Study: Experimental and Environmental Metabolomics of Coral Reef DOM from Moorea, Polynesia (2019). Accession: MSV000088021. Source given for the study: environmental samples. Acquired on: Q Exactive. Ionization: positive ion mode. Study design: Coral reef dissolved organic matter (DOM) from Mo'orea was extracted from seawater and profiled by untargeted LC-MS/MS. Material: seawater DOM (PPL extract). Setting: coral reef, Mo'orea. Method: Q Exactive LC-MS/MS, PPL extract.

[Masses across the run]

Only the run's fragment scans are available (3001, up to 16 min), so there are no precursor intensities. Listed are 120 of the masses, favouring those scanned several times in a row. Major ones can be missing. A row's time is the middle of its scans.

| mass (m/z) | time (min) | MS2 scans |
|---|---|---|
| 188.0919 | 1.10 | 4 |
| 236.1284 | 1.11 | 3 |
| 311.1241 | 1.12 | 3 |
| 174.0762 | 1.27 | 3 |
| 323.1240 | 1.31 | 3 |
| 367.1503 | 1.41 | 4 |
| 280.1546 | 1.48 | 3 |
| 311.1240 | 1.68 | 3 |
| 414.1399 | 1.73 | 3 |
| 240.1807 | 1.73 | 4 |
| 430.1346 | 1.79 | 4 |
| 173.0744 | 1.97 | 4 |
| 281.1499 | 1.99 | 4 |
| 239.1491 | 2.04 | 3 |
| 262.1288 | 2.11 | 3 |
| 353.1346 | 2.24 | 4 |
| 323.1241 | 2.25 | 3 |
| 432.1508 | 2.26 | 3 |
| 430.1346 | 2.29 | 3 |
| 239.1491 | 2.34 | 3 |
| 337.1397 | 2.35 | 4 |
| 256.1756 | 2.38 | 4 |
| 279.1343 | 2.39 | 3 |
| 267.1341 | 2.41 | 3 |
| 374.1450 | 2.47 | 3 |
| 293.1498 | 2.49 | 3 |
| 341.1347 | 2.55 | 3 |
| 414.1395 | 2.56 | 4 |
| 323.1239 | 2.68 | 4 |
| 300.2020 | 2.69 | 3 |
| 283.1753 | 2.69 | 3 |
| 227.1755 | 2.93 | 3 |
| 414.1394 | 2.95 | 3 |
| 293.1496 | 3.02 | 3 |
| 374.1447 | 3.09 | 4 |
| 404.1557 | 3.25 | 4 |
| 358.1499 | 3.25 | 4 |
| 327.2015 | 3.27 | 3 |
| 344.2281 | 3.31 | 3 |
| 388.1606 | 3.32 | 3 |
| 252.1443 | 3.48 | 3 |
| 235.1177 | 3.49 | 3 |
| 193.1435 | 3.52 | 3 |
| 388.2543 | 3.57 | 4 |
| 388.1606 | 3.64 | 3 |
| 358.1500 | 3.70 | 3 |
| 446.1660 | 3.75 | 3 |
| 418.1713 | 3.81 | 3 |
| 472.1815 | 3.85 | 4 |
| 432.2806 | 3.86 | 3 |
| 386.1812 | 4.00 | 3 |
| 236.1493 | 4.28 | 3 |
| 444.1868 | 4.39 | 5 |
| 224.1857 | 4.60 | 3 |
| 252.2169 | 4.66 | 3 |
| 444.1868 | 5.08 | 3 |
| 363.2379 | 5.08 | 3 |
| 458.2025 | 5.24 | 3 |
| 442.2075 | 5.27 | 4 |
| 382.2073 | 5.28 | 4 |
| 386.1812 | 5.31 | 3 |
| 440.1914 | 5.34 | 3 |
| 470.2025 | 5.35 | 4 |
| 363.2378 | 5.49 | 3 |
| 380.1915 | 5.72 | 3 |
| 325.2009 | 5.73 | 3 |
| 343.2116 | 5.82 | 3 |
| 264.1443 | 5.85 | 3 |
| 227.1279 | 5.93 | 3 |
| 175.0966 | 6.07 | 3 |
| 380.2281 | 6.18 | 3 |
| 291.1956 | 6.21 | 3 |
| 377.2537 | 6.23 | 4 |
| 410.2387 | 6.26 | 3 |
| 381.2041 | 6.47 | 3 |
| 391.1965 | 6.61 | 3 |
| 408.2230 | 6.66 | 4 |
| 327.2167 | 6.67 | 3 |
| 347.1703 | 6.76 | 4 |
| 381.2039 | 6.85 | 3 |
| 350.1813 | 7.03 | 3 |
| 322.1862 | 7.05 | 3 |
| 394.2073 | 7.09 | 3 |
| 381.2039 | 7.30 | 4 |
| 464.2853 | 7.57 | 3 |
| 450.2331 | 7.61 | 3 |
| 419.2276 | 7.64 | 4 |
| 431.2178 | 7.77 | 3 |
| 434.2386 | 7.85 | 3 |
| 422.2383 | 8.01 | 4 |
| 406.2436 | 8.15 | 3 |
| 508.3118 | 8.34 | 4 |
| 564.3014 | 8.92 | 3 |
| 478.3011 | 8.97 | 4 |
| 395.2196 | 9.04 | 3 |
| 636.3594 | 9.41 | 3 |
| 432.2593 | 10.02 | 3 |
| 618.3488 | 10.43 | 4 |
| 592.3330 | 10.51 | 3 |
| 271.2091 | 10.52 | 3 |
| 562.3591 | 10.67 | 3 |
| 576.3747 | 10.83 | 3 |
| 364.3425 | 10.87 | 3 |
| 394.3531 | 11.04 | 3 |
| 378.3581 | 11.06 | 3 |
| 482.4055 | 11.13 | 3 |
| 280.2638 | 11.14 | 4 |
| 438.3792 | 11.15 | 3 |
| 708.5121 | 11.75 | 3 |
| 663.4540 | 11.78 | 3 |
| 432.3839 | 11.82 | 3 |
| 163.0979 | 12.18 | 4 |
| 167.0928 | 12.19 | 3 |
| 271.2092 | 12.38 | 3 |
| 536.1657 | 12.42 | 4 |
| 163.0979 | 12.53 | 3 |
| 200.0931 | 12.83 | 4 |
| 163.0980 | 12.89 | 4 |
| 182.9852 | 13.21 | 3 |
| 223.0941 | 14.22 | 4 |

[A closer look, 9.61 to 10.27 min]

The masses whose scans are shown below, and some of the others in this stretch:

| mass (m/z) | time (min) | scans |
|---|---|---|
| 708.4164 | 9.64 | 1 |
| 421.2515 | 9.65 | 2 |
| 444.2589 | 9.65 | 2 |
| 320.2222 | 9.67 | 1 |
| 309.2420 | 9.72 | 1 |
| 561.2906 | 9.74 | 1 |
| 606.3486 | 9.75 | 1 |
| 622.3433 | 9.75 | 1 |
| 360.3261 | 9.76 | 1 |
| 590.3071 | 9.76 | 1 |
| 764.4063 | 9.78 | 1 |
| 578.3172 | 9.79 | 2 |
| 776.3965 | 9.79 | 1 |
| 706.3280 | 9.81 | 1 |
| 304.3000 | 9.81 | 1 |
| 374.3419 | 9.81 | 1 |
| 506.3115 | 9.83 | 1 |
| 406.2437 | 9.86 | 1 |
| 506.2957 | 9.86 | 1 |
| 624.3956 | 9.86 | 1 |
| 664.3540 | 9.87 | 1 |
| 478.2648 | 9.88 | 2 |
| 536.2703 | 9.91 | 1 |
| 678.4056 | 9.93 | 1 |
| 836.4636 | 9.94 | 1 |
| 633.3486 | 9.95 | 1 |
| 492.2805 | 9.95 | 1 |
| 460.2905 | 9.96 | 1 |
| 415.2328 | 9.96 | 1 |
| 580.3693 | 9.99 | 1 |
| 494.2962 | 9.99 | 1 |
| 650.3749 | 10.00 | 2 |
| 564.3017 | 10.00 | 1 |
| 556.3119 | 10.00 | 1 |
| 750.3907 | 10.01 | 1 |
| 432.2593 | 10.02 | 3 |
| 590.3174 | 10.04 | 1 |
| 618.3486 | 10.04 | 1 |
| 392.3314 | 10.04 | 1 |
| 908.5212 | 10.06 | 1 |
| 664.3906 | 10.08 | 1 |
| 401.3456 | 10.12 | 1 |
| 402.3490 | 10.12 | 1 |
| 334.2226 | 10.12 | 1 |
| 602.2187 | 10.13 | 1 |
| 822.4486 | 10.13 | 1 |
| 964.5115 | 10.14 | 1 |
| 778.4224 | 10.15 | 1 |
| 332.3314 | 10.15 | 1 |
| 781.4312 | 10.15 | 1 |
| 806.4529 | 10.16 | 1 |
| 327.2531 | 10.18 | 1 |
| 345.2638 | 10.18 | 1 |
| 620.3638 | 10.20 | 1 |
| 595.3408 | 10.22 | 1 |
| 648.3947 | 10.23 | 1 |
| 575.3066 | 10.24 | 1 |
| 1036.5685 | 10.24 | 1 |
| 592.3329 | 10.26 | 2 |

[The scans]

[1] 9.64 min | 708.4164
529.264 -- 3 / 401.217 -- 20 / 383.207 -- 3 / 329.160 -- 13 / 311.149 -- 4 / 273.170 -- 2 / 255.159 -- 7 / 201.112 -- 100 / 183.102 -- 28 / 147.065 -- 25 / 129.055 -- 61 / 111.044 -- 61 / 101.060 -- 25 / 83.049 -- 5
Likely formula C34H58O14 ([M+NH4]+, ion C34H62NO14+).
Possible structures for C34H58O14 [M+NH4]+ (probability): O=C(CCCCC(=O)OCCCCOC(=O)CCCCC(=O)OCCCCOC(=O)CCCCC(=O)OCCCCO)OCCCCO (in silico), p=0.14; other, p=0.86
Assigned peaks: 401.217 C20H33O8+; 329.160 C16H25O7+; 255.159 C14H23O4+; 201.112 C10H17O4+; 183.102 C10H15O3+; 111.044 C6H7O2+; 101.060 C5H9O2+; 83.049 C5H7O+

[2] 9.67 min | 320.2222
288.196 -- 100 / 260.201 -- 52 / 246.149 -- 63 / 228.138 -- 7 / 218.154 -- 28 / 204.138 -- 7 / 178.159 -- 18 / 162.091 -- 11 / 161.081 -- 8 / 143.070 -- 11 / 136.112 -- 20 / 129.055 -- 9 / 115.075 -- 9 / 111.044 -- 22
Likely formula C19H29NO3 ([M+H]+, ion C19H30NO3+).
Assigned peaks: 288.196 C18H26NO2+; 260.201 C17H26NO+; 246.149 C15H20NO2+; 218.154 C14H20NO+; 204.138 C13H18NO+; 178.159 C12H20N+; 162.091 C10H12NO+; 143.070 C7H11O3+; 136.112 C9H14N+; 115.075 C6H11O2+; 111.044 C6H7O2+

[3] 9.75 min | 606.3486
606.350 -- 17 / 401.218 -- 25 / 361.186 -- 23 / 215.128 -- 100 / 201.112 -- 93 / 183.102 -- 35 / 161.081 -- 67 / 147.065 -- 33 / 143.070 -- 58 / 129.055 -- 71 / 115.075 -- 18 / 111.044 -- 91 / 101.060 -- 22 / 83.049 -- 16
Likely formula C29H48O12 ([M+NH4]+, ion C29H52NO12+).
Assigned peaks: 606.350 C29H52NO12+ precursor; 401.218 C20H33O8+; 361.186 C17H29O8+; 215.128 C11H19O4+; 201.112 C10H17O4+; 183.102 C10H15O3+; 161.081 C7H13O4+; 143.070 C7H11O3+; 115.075 C6H11O2+; 111.044 C6H7O2+; 101.060 C5H9O2+; 83.049 C5H7O+

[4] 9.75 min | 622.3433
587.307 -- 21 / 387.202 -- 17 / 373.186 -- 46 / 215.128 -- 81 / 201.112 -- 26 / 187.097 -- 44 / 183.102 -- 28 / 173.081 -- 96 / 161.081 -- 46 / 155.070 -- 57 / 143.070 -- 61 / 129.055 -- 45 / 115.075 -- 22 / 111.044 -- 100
Likely formula C29H48O13 ([M+NH4]+, ion C29H52NO13+).
Assigned peaks: 587.307 C29H47O12+; 387.202 C19H31O8+; 373.186 C18H29O8+; 215.128 C11H19O4+; 201.112 C10H17O4+; 187.097 C9H15O4+; 183.102 C10H15O3+; 173.081 C8H13O4+; 161.081 C7H13O4+; 155.070 C8H11O3+; 143.070 C7H11O3+; 115.075 C6H11O2+; 111.044 C6H7O2+

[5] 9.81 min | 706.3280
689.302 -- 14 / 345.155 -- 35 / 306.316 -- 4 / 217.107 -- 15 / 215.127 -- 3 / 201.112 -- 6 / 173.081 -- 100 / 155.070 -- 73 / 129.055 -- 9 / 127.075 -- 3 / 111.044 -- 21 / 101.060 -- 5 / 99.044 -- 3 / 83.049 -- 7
Likely formula C32H48O16 ([M+NH4]+, ion C32H52NO16+).
Possible structures for C32H48O16 [M+NH4]+ (probability): O=C1CCCCC(=O)OCCOC(=O)CCCCC(=O)OCCOC(=O)CCCCC(=O)OCCOC(=O)CCCCC(=O)OCCO1 (in silico), p=0.16; CC1CC(=O)OC(C)CC(=O)OC(C)CC(=O)OC(C)CC(=O)OC(C)CC(=O)OC(C)CC(=O)OC(C)CC(=O)OC(C)CC(=O)O1, p=0.03; other, p=0.81
Assigned peaks: 689.302 C32H49O16+; 345.155 C16H25O8+; 306.316 C21H40N+; 217.107 C10H17O5+; 201.112 C10H17O4+; 173.081 C8H13O4+; 155.070 C8H11O3+; 111.044 C6H7O2+; 101.060 C5H9O2+; 83.049 C5H7O+

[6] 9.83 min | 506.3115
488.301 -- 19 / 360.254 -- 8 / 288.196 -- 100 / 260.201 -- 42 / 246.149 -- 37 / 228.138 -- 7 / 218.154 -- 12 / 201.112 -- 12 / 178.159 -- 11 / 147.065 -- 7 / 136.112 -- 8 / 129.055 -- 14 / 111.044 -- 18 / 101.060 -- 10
Likely formula C28H43NO7 ([M+H]+, ion C28H44NO7+).
Assigned peaks: 488.301 C28H42NO6+; 360.254 C22H34NO3+; 288.196 C18H26NO2+; 260.201 C17H26NO+; 246.149 C15H20NO2+; 228.138 C15H18NO+; 218.154 C14H20NO+; 201.112 C10H17O4+; 178.159 C12H20N+; 136.112 C9H14N+; 111.044 C6H7O2+; 101.060 C5H9O2+

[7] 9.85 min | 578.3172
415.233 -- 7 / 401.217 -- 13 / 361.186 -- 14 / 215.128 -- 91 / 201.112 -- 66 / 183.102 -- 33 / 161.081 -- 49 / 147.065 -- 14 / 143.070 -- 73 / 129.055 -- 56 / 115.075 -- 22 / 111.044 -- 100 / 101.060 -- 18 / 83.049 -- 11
Likely formula C27H44O12 ([M+NH4]+, ion C27H48NO12+). Class: Carboxylic acids and derivatives.
Possible structures for C27H44O12 [M+NH4]+ (probability): COC(=O)CCCCC(=O)OCCCCOC(=O)CCCCC(=O)OCCCCOC(=O)CCCCC(=O)O (in silico), p=0.15; other, p=0.85
Assigned peaks: 415.233 C21H35O8+; 401.217 C20H33O8+; 361.186 C17H29O8+; 215.128 C11H19O4+; 201.112 C10H17O4+; 183.102 C10H15O3+; 161.081 C7H13O4+; 143.070 C7H11O3+; 115.075 C6H11O2+; 111.044 C6H7O2+; 101.060 C5H9O2+; 83.049 C5H7O+

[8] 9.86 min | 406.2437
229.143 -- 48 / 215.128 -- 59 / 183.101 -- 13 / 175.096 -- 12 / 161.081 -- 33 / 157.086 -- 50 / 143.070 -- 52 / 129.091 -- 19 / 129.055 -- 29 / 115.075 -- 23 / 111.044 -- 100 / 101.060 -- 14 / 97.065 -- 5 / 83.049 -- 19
Likely formula C19H32O8 ([M+NH4]+, ion C19H36NO8+).
Assigned peaks: 229.143 C12H21O4+; 215.128 C11H19O4+; 183.101 C10H15O3+; 175.096 C8H15O4+; 161.081 C7H13O4+; 157.086 C8H13O3+; 143.070 C7H11O3+; 129.091 C7H13O2+; 115.075 C6H11O2+; 111.044 C6H7O2+; 101.060 C5H9O2+; 97.065 C6H9O+; 83.049 C5H7O+

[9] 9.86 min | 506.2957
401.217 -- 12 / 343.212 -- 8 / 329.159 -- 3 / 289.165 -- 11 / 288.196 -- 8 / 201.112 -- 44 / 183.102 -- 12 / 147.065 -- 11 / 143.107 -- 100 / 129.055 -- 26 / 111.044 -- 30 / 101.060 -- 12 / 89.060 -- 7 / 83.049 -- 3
Likely formula C24H40O10 ([M+NH4]+, ion C24H44NO10+).
Assigned peaks: 401.217 C20H33O8+; 343.212 C18H31O6+; 289.165 C14H25O6+; 201.112 C10H17O4+; 183.102 C10H15O3+; 143.107 C8H15O2+; 111.044 C6H7O2+; 101.060 C5H9O2+; 89.060 C4H9O2+

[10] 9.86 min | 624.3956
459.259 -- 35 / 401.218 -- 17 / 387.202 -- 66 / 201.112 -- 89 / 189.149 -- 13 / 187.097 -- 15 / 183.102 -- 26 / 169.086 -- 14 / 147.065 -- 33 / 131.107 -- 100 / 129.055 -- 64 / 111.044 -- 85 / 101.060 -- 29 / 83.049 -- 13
Likely formula C30H54O12 ([M+NH4]+, ion C30H58NO12+).
Assigned peaks: 201.112 C10H17O4+; 189.149 C10H21O3+; 187.097 C9H15O4+; 183.102 C10H15O3+; 169.086 C9H13O3+; 131.107 C7H15O2+; 111.044 C6H7O2+; 101.060 C5H9O2+; 83.049 C5H7O+

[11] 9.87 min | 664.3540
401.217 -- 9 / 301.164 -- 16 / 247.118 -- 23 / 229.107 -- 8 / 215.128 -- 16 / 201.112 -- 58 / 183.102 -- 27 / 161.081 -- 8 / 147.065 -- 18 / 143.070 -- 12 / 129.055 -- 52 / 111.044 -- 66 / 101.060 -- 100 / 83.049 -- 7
Likely formula C31H50O14 ([M+NH4]+, ion C31H54NO14+). Class: Carboxylic acids and derivatives.
Assigned peaks: 401.217 C20H33O8+; 301.164 C15H25O6+; 247.118 C11H19O6+; 229.107 C11H17O5+; 215.128 C11H19O4+; 201.112 C10H17O4+; 183.102 C10H15O3+; 161.081 C7H13O4+; 143.070 C7H11O3+; 111.044 C6H7O2+; 101.060 C5H9O2+; 83.049 C5H7O+

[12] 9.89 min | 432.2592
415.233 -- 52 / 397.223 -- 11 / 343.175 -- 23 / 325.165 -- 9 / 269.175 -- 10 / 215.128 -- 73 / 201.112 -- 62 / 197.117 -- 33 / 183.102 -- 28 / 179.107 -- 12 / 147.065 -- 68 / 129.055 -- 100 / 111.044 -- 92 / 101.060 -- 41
Likely formula C21H34O8 ([M+NH4]+, ion C21H38NO8+).
Assigned peaks: 415.233 C21H35O8+; 397.223 C21H33O7+; 343.175 C17H27O7+; 269.175 C15H25O4+; 215.128 C11H19O4+; 201.112 C10H17O4+; 197.117 C11H17O3+; 183.102 C10H15O3+; 179.107 C11H15O2+; 111.044 C6H7O2+; 101.060 C5H9O2+

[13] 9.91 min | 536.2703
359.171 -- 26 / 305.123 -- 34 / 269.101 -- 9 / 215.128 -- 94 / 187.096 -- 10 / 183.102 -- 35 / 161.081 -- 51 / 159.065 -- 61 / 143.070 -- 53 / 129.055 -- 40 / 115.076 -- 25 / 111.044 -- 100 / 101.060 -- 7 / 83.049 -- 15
Likely formula C24H38O12 ([M+NH4]+, ion C24H42NO12+).
Assigned peaks: 359.171 C17H27O8+; 305.123 C13H21O8+; 215.128 C11H19O4+; 187.096 C9H15O4+; 183.102 C10H15O3+; 161.081 C7H13O4+; 159.065 C7H11O4+; 143.070 C7H11O3+; 115.076 C6H11O2+; 111.044 C6H7O2+; 101.060 C5H9O2+; 83.049 C5H7O+

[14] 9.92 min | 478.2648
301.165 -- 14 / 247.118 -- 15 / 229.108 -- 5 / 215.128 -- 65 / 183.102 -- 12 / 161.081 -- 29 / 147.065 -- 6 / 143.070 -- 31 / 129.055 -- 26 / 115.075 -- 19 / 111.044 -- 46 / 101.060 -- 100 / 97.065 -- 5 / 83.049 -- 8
Likely formula C22H36O10 ([M+NH4]+, ion C22H40NO10+). Class: Carboxylic acids and derivatives.
Assigned peaks: 301.165 C15H25O6+; 247.118 C11H19O6+; 229.108 C11H17O5+; 215.128 C11H19O4+; 183.102 C10H15O3+; 161.081 C7H13O4+; 143.070 C7H11O3+; 115.075 C6H11O2+; 111.044 C6H7O2+; 101.060 C5H9O2+; 97.065 C6H9O+; 83.049 C5H7O+

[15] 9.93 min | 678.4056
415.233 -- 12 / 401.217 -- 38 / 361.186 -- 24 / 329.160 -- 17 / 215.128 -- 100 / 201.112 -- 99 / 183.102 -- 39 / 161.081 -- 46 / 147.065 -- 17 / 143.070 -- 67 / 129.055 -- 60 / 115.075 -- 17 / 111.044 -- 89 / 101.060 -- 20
Likely formula C33H56O13 ([M+NH4]+, ion C33H60NO13+).
Assigned peaks: 415.233 C21H35O8+; 401.217 C20H33O8+; 361.186 C17H29O8+; 329.160 C16H25O7+; 215.128 C11H19O4+; 201.112 C10H17O4+; 183.102 C10H15O3+; 161.081 C7H13O4+; 143.070 C7H11O3+; 115.075 C6H11O2+; 111.044 C6H7O2+; 101.060 C5H9O2+

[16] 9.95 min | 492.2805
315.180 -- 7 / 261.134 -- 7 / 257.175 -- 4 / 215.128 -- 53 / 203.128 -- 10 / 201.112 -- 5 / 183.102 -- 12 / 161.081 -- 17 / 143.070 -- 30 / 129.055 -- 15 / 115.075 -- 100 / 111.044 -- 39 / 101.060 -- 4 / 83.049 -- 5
Likely formula C23H38O10 ([M+NH4]+, ion C23H42NO10+).
Assigned peaks: 315.180 C16H27O6+; 261.134 C12H21O6+; 257.175 C14H25O4+; 215.128 C11H19O4+; 203.128 C10H19O4+; 201.112 C10H17O4+; 183.102 C10H15O3+; 161.081 C7H13O4+; 143.070 C7H11O3+; 115.075 C6H11O2+; 111.044 C6H7O2+; 101.060 C5H9O2+; 83.049 C5H7O+

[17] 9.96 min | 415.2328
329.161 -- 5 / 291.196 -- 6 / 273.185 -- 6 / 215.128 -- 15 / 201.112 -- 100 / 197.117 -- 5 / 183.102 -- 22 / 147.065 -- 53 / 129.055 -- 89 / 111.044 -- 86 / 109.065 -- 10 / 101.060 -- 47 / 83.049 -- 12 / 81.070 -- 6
Appears at about the same time as scan 12, and together they fit one molecule, C21H34O8, as [M+NH4]+ there and [M+H]+ here. So this ion is probably C21H35O8+.
Assigned peaks: 329.161 C16H25O7+; 291.196 C18H27O3+; 273.185 C18H25O2+; 215.128 C11H19O4+; 201.112 C10H17O4+; 197.117 C11H17O3+; 183.102 C10H15O3+; 111.044 C6H7O2+; 109.065 C7H9O+; 101.060 C5H9O2+; 83.049 C5H7O+; 81.070 C6H9+

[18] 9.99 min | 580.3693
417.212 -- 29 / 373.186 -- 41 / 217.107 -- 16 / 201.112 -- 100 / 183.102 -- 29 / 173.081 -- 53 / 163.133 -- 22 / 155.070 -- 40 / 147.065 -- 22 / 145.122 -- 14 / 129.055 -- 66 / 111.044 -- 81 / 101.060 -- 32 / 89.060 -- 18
Likely formula C28H50O11 ([M+NH4]+, ion C28H54NO11+).
Assigned peaks: 217.107 C10H17O5+; 201.112 C10H17O4+; 183.102 C10H15O3+; 173.081 C8H13O4+; 163.133 C8H19O3+; 155.070 C8H11O3+; 145.122 C8H17O2+; 111.044 C6H7O2+; 101.060 C5H9O2+; 89.060 C4H9O2+

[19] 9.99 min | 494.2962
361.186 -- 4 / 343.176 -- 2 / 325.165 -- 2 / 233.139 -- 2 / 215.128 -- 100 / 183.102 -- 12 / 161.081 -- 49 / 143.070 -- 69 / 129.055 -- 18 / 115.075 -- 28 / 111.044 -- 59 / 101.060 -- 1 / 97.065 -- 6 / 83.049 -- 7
Likely formula C23H40O10 ([M+NH4]+, ion C23H44NO10+).
Assigned peaks: 361.186 C17H29O8+; 215.128 C11H19O4+; 183.102 C10H15O3+; 161.081 C7H13O4+; 143.070 C7H11O3+; 115.075 C6H11O2+; 111.044 C6H7O2+; 97.065 C6H9O+; 83.049 C5H7O+

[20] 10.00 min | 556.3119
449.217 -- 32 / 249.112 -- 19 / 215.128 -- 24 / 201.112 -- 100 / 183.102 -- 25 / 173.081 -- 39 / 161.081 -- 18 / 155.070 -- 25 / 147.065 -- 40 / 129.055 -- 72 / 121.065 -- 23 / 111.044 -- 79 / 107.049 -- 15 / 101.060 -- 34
Likely formula C28H42O10 ([M+NH4]+, ion C28H46NO10+).
Assigned peaks: 249.112 C14H17O4+; 215.128 C11H19O4+; 201.112 C10H17O4+; 183.102 C10H15O3+; 173.081 C8H13O4+; 161.081 C7H13O4+; 155.070 C8H11O3+; 121.065 C8H9O+; 111.044 C6H7O2+; 107.049 C7H7O+; 101.060 C5H9O2+

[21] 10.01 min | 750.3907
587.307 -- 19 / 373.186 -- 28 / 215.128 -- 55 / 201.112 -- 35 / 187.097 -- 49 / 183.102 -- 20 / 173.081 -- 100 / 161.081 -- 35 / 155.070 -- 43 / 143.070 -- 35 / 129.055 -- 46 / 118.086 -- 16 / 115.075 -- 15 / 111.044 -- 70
Likely formula C35H56O16 ([M+NH4]+, ion C35H60NO16+). Class: Carboxylic acids and derivatives.
Assigned peaks: 587.307 C29H47O12+; 373.186 C18H29O8+; 215.128 C11H19O4+; 201.112 C10H17O4+; 187.097 C9H15O4+; 183.102 C10H15O3+; 173.081 C8H13O4+; 161.081 C7H13O4+; 155.070 C8H11O3+; 143.070 C7H11O3+; 115.075 C6H11O2+; 111.044 C6H7O2+

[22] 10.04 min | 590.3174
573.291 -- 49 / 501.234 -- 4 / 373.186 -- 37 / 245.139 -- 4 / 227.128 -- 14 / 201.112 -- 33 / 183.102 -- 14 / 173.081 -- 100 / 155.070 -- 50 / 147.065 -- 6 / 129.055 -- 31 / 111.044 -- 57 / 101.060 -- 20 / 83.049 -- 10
Likely formula C28H44O12 ([M+NH4]+, ion C28H48NO12+).
Assigned peaks: 573.291 C28H45O12+; 373.186 C18H29O8+; 227.128 C12H19O4+; 201.112 C10H17O4+; 183.102 C10H15O3+; 173.081 C8H13O4+; 155.070 C8H11O3+; 111.044 C6H7O2+; 101.060 C5H9O2+; 83.049 C5H7O+

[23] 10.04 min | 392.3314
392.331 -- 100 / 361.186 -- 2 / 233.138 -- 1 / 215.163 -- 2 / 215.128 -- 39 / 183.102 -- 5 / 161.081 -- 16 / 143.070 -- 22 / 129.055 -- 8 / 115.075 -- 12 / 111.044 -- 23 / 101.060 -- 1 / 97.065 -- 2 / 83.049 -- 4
Fragments with one fitting formula: 161.081 C7H13O4+, 143.070 C7H11O3+, 115.075 C6H11O2+, 111.044 C6H7O2+, 97.065 C6H9O+, 83.049 C5H7O+.

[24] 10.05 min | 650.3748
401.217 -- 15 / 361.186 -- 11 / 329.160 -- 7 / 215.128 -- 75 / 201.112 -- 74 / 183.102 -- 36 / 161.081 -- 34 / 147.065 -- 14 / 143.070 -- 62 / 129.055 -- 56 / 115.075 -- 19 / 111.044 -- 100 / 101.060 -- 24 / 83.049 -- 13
Likely formula C31H52O13 ([M+NH4]+, ion C31H56NO13+).
Assigned peaks: 401.217 C20H33O8+; 361.186 C17H29O8+; 329.160 C16H25O7+; 215.128 C11H19O4+; 201.112 C10H17O4+; 183.102 C10H15O3+; 161.081 C7H13O4+; 143.070 C7H11O3+; 115.075 C6H11O2+; 111.044 C6H7O2+; 101.060 C5H9O2+; 83.049 C5H7O+

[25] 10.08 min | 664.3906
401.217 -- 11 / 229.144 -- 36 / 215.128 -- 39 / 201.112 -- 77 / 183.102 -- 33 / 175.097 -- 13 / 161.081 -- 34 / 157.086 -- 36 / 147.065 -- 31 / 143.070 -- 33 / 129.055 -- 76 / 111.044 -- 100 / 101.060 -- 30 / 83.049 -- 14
Likely formula C32H54O13 ([M+NH4]+, ion C32H58NO13+).
Assigned peaks: 401.217 C20H33O8+; 229.144 C12H21O4+; 215.128 C11H19O4+; 201.112 C10H17O4+; 183.102 C10H15O3+; 175.097 C8H15O4+; 161.081 C7H13O4+; 157.086 C8H13O3+; 143.070 C7H11O3+; 111.044 C6H7O2+; 101.060 C5H9O2+; 83.049 C5H7O+

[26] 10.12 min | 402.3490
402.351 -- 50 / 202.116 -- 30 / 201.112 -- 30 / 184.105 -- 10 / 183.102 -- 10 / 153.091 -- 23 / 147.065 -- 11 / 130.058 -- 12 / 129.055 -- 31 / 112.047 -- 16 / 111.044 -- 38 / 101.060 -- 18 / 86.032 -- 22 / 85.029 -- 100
Ion formula probably C23H46NO4+. What was isolated is the M+2 isotope of that ion.

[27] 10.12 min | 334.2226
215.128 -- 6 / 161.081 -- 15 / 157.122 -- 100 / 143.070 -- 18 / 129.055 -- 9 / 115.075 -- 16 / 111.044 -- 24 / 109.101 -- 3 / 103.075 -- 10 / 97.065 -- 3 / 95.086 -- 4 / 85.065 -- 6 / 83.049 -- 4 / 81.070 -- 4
Likely formula C16H28O6 ([M+NH4]+, ion C16H32NO6+). Class: Fatty Acyls.
Assigned peaks: 215.128 C11H19O4+; 161.081 C7H13O4+; 157.122 C9H17O2+; 143.070 C7H11O3+; 115.075 C6H11O2+; 111.044 C6H7O2+; 103.075 C5H11O2+; 95.086 C7H11+; 85.065 C5H9O+; 81.070 C6H9+

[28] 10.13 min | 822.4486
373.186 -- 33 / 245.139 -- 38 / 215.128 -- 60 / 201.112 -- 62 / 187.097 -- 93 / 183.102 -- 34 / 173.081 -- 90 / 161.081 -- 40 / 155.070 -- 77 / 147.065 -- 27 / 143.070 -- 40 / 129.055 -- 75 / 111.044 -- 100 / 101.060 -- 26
Likely formula C39H64O17 ([M+NH4]+, ion C39H68NO17+).
Assigned peaks: 373.186 C18H29O8+; 245.139 C12H21O5+; 215.128 C11H19O4+; 201.112 C10H17O4+; 187.097 C9H15O4+; 183.102 C10H15O3+; 173.081 C8H13O4+; 161.081 C7H13O4+; 155.070 C8H11O3+; 143.070 C7H11O3+; 111.044 C6H7O2+; 101.060 C5H9O2+

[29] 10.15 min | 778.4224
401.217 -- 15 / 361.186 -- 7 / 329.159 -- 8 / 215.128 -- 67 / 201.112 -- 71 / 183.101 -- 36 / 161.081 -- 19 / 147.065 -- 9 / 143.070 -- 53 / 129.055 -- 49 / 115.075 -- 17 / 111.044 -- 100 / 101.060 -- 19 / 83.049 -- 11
Likely formula C37H60O16 ([M+NH4]+, ion C37H64NO16+).
Assigned peaks: 401.217 C20H33O8+; 361.186 C17H29O8+; 329.159 C16H25O7+; 215.128 C11H19O4+; 201.112 C10H17O4+; 183.101 C10H15O3+; 161.081 C7H13O4+; 143.070 C7H11O3+; 115.075 C6H11O2+; 111.044 C6H7O2+; 101.060 C5H9O2+; 83.049 C5H7O+

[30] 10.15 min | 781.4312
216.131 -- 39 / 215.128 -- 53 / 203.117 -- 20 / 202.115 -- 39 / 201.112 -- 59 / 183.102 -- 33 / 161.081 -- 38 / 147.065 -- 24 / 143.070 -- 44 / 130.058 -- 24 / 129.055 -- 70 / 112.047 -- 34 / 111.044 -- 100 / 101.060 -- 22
Fragments with one fitting formula: 161.081 C7H13O4+, 143.070 C7H11O3+, 111.044 C6H7O2+, 101.060 C5H9O2+.

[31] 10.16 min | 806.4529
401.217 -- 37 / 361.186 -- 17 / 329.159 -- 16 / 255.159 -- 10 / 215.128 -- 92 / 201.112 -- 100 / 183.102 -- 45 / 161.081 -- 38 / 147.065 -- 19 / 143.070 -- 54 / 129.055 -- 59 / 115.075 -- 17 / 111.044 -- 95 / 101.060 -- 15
Likely formula C39H64O16 ([M+NH4]+, ion C39H68NO16+).
Assigned peaks: 401.217 C20H33O8+; 361.186 C17H29O8+; 329.159 C16H25O7+; 255.159 C14H23O4+; 215.128 C11H19O4+; 201.112 C10H17O4+; 183.102 C10H15O3+; 161.081 C7H13O4+; 143.070 C7H11O3+; 115.075 C6H11O2+; 111.044 C6H7O2+; 101.060 C5H9O2+

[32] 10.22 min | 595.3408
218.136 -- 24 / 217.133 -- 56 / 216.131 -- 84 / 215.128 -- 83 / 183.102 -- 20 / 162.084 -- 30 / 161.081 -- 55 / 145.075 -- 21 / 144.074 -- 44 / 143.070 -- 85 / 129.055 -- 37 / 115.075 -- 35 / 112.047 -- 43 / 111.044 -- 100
Fragments with one fitting formula: 161.081 C7H13O4+, 143.070 C7H11O3+, 115.075 C6H11O2+, 111.044 C6H7O2+.

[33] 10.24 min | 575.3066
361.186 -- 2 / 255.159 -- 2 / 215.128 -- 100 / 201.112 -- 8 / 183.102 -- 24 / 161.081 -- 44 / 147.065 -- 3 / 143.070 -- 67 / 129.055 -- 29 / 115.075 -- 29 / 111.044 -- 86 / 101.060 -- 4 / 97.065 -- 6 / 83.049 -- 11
The ion is C28H47O12+.
Assigned peaks: 215.128 C11H19O4+; 201.112 C10H17O4+; 183.102 C10H15O3+; 161.081 C7H13O4+; 143.070 C7H11O3+; 115.075 C6H11O2+; 111.044 C6H7O2+; 101.060 C5H9O2+; 97.065 C6H9O+; 83.049 C5H7O+

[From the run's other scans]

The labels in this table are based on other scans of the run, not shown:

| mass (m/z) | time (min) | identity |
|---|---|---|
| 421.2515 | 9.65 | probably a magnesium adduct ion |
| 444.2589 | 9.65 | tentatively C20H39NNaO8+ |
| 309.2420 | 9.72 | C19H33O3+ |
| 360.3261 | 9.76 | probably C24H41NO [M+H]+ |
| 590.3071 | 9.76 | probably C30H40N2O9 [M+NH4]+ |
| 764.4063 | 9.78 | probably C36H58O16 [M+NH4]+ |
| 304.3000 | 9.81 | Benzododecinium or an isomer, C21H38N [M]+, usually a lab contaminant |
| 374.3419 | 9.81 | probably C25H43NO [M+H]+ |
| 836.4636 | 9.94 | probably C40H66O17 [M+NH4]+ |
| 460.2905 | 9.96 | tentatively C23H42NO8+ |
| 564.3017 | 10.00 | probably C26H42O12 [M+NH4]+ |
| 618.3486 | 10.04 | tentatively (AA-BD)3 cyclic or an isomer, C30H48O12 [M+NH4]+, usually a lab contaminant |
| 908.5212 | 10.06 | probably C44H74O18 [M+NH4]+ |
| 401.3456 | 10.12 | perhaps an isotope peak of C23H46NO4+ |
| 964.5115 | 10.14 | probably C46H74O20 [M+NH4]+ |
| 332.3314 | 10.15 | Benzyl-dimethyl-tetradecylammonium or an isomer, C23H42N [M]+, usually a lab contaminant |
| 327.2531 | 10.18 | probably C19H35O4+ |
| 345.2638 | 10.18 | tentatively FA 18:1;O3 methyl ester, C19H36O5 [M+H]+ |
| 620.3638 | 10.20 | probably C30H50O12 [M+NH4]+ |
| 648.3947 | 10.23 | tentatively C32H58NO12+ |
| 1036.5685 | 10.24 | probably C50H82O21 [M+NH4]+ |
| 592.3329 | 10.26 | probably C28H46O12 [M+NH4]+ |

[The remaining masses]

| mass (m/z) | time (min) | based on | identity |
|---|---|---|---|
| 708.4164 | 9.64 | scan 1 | probably C34H58O14 [M+NH4]+ |
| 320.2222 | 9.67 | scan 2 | probably C19H29NO3 [M+H]+ |
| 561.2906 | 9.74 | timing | probably [M+H]+ of the molecule that gives 578.3172 (C27H44O12) |
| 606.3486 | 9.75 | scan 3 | probably C29H48O12 [M+NH4]+ |
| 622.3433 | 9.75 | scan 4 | probably C29H48O13 [M+NH4]+ |
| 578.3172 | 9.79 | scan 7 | probably C27H44O12 [M+NH4]+ |
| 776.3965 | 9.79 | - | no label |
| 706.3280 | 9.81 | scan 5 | probably C32H48O16 [M+NH4]+ |
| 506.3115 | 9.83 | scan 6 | probably C28H43NO7 [M+H]+ |
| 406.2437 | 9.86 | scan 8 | probably C19H32O8 [M+NH4]+ |
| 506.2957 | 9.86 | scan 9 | probably C24H40O10 [M+NH4]+ |
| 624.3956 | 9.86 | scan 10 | probably C30H54O12 [M+NH4]+ |
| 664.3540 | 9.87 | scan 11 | probably C31H50O14 [M+NH4]+ |
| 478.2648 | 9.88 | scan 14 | probably C22H36O10 [M+NH4]+ |
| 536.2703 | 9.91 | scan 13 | probably C24H38O12 [M+NH4]+ |
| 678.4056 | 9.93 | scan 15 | probably C33H56O13 [M+NH4]+ |
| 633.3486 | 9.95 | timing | probably [M+H]+ of the molecule that gives 650.3749 (C31H52O13) |
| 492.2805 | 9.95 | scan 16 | probably C23H38O10 [M+NH4]+ |
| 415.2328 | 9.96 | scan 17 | probably C21H34O8 [M+H]+ |
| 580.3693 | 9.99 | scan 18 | probably C28H50O11 [M+NH4]+ |
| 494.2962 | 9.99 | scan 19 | probably C23H40O10 [M+NH4]+ |
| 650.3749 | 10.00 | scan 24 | probably C31H52O13 [M+NH4]+ |
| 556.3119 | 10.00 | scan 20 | probably C28H42O10 [M+NH4]+ |
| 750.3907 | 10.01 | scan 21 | probably C35H56O16 [M+NH4]+ |
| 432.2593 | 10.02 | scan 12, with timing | probably [M+NH4]+ of the molecule that gives 415.2328 (C21H34O8) |
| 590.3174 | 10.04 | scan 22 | probably C28H44O12 [M+NH4]+ |
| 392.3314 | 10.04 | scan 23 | no label |
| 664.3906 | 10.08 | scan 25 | probably C32H54O13 [M+NH4]+ |
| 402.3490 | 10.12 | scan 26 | perhaps an isotope peak of C23H46NO4+ |
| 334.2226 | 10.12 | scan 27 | probably C16H28O6 [M+NH4]+ |
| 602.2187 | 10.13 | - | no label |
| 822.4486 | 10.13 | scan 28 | probably C39H64O17 [M+NH4]+ |
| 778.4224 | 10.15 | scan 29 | probably C37H60O16 [M+NH4]+ |
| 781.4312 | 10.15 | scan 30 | no label |
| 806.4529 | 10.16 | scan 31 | probably C39H64O16 [M+NH4]+ |
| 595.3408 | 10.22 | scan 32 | no label |
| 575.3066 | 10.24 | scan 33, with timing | probably [M+H]+ of the molecule that gives 592.3329 (C28H46O12) |

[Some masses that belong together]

- At 9.79 min, 2 masses probably come from one molecule, C27H44O12: 578.3172 [M+NH4]+ and 561.2906 [M+H]+.
- At 9.96 min, 2 masses probably come from one molecule, C21H34O8: 415.2328 [M+H]+ and 432.2593 [M+NH4]+.
- At 10.00 min, 2 masses probably come from one molecule, C31H52O13: 650.3749 [M+NH4]+ and 633.3486 [M+H]+.
- At 10.26 min, 2 masses probably come from one molecule, C28H46O12: 592.3329 [M+NH4]+ and 575.3066 [M+H]+.